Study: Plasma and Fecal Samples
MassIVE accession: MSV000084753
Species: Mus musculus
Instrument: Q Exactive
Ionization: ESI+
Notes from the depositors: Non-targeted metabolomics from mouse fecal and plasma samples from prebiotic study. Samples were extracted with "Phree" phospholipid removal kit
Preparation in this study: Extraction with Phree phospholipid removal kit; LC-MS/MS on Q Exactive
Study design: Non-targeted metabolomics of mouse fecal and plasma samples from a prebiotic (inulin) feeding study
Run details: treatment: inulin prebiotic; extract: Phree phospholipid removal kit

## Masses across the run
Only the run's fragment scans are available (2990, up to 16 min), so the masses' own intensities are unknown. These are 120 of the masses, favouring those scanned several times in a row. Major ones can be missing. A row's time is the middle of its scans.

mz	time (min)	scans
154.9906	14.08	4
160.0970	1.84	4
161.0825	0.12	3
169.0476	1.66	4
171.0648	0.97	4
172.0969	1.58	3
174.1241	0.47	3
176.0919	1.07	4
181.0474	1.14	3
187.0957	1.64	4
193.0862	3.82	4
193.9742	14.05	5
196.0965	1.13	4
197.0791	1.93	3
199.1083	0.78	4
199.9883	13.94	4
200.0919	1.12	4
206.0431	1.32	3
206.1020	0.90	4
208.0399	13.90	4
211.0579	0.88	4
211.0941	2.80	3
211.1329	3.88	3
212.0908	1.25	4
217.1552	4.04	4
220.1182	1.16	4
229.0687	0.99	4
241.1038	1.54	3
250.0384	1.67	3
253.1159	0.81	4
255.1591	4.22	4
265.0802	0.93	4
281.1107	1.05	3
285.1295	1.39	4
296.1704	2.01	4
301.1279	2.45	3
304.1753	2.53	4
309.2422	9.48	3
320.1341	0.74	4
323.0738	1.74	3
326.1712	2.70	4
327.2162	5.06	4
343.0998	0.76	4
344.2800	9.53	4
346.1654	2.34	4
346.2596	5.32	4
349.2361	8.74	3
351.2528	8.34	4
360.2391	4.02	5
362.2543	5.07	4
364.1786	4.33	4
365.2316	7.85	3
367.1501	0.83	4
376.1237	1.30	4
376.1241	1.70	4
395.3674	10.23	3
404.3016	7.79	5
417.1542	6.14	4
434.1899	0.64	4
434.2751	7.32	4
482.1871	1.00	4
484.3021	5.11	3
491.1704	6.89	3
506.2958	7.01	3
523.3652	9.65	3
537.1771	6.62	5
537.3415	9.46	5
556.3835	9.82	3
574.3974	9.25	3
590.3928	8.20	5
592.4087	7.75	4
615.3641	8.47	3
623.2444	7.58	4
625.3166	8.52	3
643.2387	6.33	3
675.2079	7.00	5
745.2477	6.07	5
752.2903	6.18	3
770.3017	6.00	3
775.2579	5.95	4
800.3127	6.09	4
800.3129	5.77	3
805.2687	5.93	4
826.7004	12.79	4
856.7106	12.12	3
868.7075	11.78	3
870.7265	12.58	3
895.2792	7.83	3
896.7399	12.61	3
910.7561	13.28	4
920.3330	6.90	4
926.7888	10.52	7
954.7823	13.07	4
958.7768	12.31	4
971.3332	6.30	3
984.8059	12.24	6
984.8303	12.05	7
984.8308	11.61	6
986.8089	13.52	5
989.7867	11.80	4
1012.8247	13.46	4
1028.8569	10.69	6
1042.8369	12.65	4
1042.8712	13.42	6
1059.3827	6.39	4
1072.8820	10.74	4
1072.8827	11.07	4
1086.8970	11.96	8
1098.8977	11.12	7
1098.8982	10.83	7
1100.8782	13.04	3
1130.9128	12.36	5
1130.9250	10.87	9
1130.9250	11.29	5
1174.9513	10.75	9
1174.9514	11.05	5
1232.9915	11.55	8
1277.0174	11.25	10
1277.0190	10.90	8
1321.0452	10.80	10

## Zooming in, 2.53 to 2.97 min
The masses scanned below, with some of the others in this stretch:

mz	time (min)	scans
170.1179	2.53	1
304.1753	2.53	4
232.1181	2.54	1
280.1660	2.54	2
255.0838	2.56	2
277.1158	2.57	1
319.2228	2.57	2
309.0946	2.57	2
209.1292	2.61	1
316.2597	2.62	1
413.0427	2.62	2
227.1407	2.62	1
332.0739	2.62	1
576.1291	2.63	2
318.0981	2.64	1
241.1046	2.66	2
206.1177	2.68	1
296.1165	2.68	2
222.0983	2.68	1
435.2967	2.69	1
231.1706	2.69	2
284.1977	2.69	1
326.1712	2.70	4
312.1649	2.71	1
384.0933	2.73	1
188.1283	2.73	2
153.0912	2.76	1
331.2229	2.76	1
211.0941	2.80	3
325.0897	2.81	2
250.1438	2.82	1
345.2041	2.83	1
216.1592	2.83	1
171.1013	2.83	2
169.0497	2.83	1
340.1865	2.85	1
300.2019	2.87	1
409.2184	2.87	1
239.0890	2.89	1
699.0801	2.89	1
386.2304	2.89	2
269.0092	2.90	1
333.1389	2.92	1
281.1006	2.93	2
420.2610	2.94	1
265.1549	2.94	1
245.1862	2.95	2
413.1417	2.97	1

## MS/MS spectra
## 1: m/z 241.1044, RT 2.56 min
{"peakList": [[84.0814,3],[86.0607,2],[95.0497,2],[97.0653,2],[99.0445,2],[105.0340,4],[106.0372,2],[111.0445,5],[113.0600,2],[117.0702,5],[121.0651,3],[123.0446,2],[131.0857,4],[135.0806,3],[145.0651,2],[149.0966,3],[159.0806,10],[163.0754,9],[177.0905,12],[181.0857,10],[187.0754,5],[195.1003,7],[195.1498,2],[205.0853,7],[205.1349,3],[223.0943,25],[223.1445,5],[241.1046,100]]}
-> Neutral losses: H2O to 223.0943, CH2O2 to 195.1003. Small ions: 131.0857 C10H11+, 117.0702 C9H9+, 113.0600 C6H9O2+, 99.0445 C5H7O2+, 97.0653 C6H9O+.

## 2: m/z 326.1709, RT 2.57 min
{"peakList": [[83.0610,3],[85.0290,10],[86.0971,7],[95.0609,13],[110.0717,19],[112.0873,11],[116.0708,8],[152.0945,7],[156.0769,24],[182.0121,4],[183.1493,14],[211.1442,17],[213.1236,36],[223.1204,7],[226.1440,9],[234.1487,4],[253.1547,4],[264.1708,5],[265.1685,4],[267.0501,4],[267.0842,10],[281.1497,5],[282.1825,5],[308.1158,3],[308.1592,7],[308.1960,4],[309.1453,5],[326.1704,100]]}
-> Neutral losses: NH3 to 309.1453, CO2 to 282.1825, CH3NO to 281.1497. Tentatively O=C(O)C1CCCN1C(=O)C1CCCN1C(=O)C1CC(O)CN1 or a related isomer (C15H23N3O5, [M+H]+).

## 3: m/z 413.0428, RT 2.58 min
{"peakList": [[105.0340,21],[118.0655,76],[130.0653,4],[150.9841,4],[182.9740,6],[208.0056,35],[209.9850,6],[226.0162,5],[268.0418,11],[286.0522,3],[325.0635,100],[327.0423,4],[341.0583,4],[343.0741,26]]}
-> Likely iron adduct ion: FeC18H17N2O6+.

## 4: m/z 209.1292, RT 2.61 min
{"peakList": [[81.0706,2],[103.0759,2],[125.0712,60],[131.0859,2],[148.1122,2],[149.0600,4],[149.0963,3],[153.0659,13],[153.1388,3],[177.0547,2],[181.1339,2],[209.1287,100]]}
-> Composition C11H17N2O2+; not identified further.

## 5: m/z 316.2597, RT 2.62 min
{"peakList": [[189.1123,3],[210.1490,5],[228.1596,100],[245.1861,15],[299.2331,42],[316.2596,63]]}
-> Ion C16H34N3O3+, likely [M+H]+ of C16H33N3O3; structure open.
Candidates for C16H33N3O3 [M+H]+, with the chance of each: NCCCCNCCCNC(=O)CCCCCCCC(=O)O (in silico), p=0.09; NCCCNCCCCNC(=O)CCCCCCCC(=O)O (in silico), p=0.07; not listed, p=0.84

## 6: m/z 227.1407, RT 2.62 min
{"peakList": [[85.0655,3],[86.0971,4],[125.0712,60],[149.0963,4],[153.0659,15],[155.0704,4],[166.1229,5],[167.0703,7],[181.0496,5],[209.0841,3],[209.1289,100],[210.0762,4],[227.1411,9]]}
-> Small ions: 153.0659 C7H9N2O2+, 125.0712 C6H9N2O+.

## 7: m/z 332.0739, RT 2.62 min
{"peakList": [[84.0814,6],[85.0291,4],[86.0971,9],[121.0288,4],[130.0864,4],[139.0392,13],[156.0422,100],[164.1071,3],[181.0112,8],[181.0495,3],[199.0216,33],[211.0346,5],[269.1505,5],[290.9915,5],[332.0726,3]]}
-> Neutral losses: C6H8O6 to 156.0422. Tentatively Indoxyl-beta-glucuronide, O=C(O)C1OC(Oc2c[nH]c3ccccc23)C(O)C(O)C1O or a related isomer (C14H15NO7, [M+Na]+).
Candidates for C14H15NO7 [M+Na]+, with the chance of each: Indoxyl-beta-glucuronide, O=C(O)C1OC(Oc2c[nH]c3ccccc23)C(O)C(O)C1O, p=0.46; O=C(OC1=NCc2ccccc21)C1OC(O)(CO)C(O)C1O, p=0.05; O=C(O)C1OC(Oc2cc3ccccc3[nH]2)C(O)C(O)C1O, p=0.03; not listed, p=0.46

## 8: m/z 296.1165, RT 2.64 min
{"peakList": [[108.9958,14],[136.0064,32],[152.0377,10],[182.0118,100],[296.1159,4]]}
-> Ion C11H22NO6S+, likely [M+H]+ of C11H21NO6S; structure open. Class: Carboxylic acids and derivatives.
Candidates for C11H21NO6S [M+H]+, with the chance of each: CCCCCC(=O)CC(NCCS(=O)(=O)O)C(=O)O (in silico), p=0.19; not listed, p=0.81

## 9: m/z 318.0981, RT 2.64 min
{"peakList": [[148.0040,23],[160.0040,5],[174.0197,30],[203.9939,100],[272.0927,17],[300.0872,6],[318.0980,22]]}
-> Elutes with scan 8, and together they fit one molecule, C11H21NO6S, as [M+H]+ there and [M+Na]+ here. So this ion is probably C11H21NNaO6S+.

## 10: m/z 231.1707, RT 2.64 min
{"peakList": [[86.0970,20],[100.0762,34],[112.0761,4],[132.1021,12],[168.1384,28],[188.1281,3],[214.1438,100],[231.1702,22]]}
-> Neutral losses: NH3 to 214.1438. Tentatively 2-(5-aminopentanoylamino)-4-methylpentanoic acid, CC(C)CC(NC(=O)CCCCN)C(=O)O or a related isomer (C11H22N2O3, [M+H]+). Class: Carboxylic acids and derivatives.

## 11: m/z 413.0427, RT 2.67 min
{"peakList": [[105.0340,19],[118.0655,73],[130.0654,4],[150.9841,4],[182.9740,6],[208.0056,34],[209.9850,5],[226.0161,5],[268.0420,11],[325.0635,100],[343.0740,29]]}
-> Likely iron adduct ion: FeC18H17N2O6+.

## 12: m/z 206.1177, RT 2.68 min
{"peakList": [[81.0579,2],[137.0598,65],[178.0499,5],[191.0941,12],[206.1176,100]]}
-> Composition C12H16NO2+; not identified further.

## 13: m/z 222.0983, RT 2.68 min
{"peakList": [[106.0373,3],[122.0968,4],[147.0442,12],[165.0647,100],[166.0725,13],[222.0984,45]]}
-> Ion C9H12N5O2+, likely [M+H]+ of C9H11N5O2; structure open.

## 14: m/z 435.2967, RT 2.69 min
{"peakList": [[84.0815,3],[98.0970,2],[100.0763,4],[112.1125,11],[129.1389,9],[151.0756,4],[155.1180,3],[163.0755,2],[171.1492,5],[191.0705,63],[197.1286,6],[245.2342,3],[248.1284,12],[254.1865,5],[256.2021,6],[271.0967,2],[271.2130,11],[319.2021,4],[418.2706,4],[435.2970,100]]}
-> Formula C23H38N4O4 ([M+H]+), rings plus double bonds: 7. No structure assigned.

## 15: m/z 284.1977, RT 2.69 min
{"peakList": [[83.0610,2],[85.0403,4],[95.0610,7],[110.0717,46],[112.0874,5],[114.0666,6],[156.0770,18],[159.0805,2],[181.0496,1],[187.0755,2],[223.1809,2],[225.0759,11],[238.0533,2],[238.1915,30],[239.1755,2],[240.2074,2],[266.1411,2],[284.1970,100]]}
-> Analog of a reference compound (CCCCCCCC(C)NC(Cc1cnc[nH]1)C(=O)O); mass difference +1.9793, +O -CH2. (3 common, 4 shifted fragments) So [M+H]+ of C14H25N3O3. The formula is firmer than the structure.

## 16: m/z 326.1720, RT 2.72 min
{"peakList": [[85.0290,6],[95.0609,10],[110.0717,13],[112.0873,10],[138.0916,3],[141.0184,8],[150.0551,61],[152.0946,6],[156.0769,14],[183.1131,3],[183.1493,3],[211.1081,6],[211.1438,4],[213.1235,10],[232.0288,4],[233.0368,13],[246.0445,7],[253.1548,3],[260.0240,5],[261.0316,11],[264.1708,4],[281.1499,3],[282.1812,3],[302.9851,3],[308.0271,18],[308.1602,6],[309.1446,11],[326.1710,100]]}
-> Ion C15H24N3O5+, likely [M+H]+ of C15H23N3O5; structure open.
Candidates for C15H23N3O5 [M+H]+, with the chance of each: O=C(O)CCCCCCCC(=O)NC(Cc1cnc[nH]1)C(=O)O (in silico), p=0.12; O=C(O)C1CCCN1C(=O)C1CCCN1C(=O)C1CC(O)CN1, p=0.03; not listed, p=0.85

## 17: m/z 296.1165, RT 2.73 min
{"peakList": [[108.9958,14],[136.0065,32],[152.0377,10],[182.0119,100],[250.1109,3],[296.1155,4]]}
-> Ion C11H22NO6S+, likely [M+H]+ of C11H21NO6S; structure open.
Candidates for C11H21NO6S [M+H]+, with the chance of each: CCCCCC(=O)CC(NCCS(=O)(=O)O)C(=O)O (in silico), p=0.19; not listed, p=0.81

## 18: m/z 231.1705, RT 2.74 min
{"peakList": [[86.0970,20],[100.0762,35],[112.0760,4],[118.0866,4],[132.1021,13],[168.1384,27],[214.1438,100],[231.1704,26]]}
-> Neutral losses: NH3 to 214.1438. Tentatively 2-(5-aminopentanoylamino)-4-methylpentanoic acid, CC(C)CC(NC(=O)CCCCN)C(=O)O or a related isomer (C11H22N2O3, [M+H]+).

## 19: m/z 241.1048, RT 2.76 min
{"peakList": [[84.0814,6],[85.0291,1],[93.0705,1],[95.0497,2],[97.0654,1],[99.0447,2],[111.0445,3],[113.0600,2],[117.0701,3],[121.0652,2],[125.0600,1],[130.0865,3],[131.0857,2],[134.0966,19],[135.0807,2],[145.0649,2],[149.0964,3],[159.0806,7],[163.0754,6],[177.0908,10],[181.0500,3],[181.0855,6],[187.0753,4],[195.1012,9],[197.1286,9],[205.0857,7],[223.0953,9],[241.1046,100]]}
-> Neutral losses: H2O to 223.0953. Small ions: 134.0966 C9H12N+, 131.0857 C10H11+, 130.0865 C6H12NO2+, 117.0701 C9H9+, 84.0814 C5H10N+. Commonly read as 84.0814 (lysine or pipecolate immonium), though other structures fit.

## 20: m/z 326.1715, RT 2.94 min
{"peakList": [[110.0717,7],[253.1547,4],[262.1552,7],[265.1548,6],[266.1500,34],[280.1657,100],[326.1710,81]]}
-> Ion C15H24N3O5+, likely [M+H]+ of C15H23N3O5; structure open.
Candidates for C15H23N3O5 [M+H]+, with the chance of each: O=C(O)CCCCCCCC(=O)NC(Cc1cnc[nH]1)C(=O)O (in silico), p=0.15; not listed, p=0.85

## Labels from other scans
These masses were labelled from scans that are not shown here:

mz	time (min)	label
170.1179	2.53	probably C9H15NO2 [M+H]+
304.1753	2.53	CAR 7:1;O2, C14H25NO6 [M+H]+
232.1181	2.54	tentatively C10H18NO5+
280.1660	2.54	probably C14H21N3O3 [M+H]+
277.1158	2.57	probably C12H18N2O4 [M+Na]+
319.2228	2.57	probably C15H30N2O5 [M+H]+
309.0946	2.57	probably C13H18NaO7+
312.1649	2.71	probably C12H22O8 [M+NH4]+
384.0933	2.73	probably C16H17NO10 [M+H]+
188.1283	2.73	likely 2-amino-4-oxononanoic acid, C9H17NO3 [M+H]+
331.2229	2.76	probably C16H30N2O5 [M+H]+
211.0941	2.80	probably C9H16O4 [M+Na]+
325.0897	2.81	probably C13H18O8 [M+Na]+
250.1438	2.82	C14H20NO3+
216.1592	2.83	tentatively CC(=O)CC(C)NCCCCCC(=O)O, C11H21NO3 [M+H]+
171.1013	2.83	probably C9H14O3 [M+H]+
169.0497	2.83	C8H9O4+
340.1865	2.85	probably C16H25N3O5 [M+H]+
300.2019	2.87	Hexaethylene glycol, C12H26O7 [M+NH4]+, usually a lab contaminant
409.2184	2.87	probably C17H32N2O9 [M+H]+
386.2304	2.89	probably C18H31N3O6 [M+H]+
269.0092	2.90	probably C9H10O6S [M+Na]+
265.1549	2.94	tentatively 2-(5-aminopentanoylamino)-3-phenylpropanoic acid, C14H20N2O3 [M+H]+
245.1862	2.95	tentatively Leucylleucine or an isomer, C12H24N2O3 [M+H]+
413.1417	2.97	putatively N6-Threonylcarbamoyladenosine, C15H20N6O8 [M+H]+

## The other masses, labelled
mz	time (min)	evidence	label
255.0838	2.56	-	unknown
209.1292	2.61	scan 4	C11H17N2O2+
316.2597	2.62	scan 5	probably C16H33N3O3 [M+H]+
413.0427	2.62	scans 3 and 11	probably an iron adduct ion
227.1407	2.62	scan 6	unknown
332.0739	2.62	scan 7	tentatively Indoxyl-beta-glucuronide or an isomer, C14H15NO7 [M+Na]+
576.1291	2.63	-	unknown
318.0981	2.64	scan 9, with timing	probably [M+Na]+ of the molecule that gives 296.1165 (C11H21NO6S)
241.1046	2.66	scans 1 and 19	unknown
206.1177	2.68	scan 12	C12H16NO2+
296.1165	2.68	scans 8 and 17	probably C11H21NO6S [M+H]+
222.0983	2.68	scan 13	probably C9H11N5O2 [M+H]+
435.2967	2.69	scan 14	probably C23H38N4O4 [M+H]+
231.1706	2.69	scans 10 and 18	tentatively 2-(5-aminopentanoylamino)-4-methylpentanoic acid or an isomer, C11H22N2O3 [M+H]+
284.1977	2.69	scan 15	probably C14H25N3O3 [M+H]+
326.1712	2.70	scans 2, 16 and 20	tentatively O=C(O)C1CCCN1C(=O)C1CCCN1C(=O)C1CC(O)CN1 or an isomer, C15H23N3O5 [M+H]+
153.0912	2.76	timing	probably [M+H-H2O]+ of the molecule that gives 171.1013 (C9H14O3)
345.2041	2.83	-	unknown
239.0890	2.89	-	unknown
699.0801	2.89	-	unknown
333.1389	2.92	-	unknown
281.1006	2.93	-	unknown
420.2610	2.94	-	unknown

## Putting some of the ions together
- At 2.68 min, 2 masses probably come from one molecule, C11H21NO6S: 296.1165 [M+H]+ and 318.0981 [M+Na]+.
- At 2.83 min, 2 masses probably come from one molecule, C9H14O3: 171.1013 [M+H]+ and 153.0912 [M+H-H2O]+.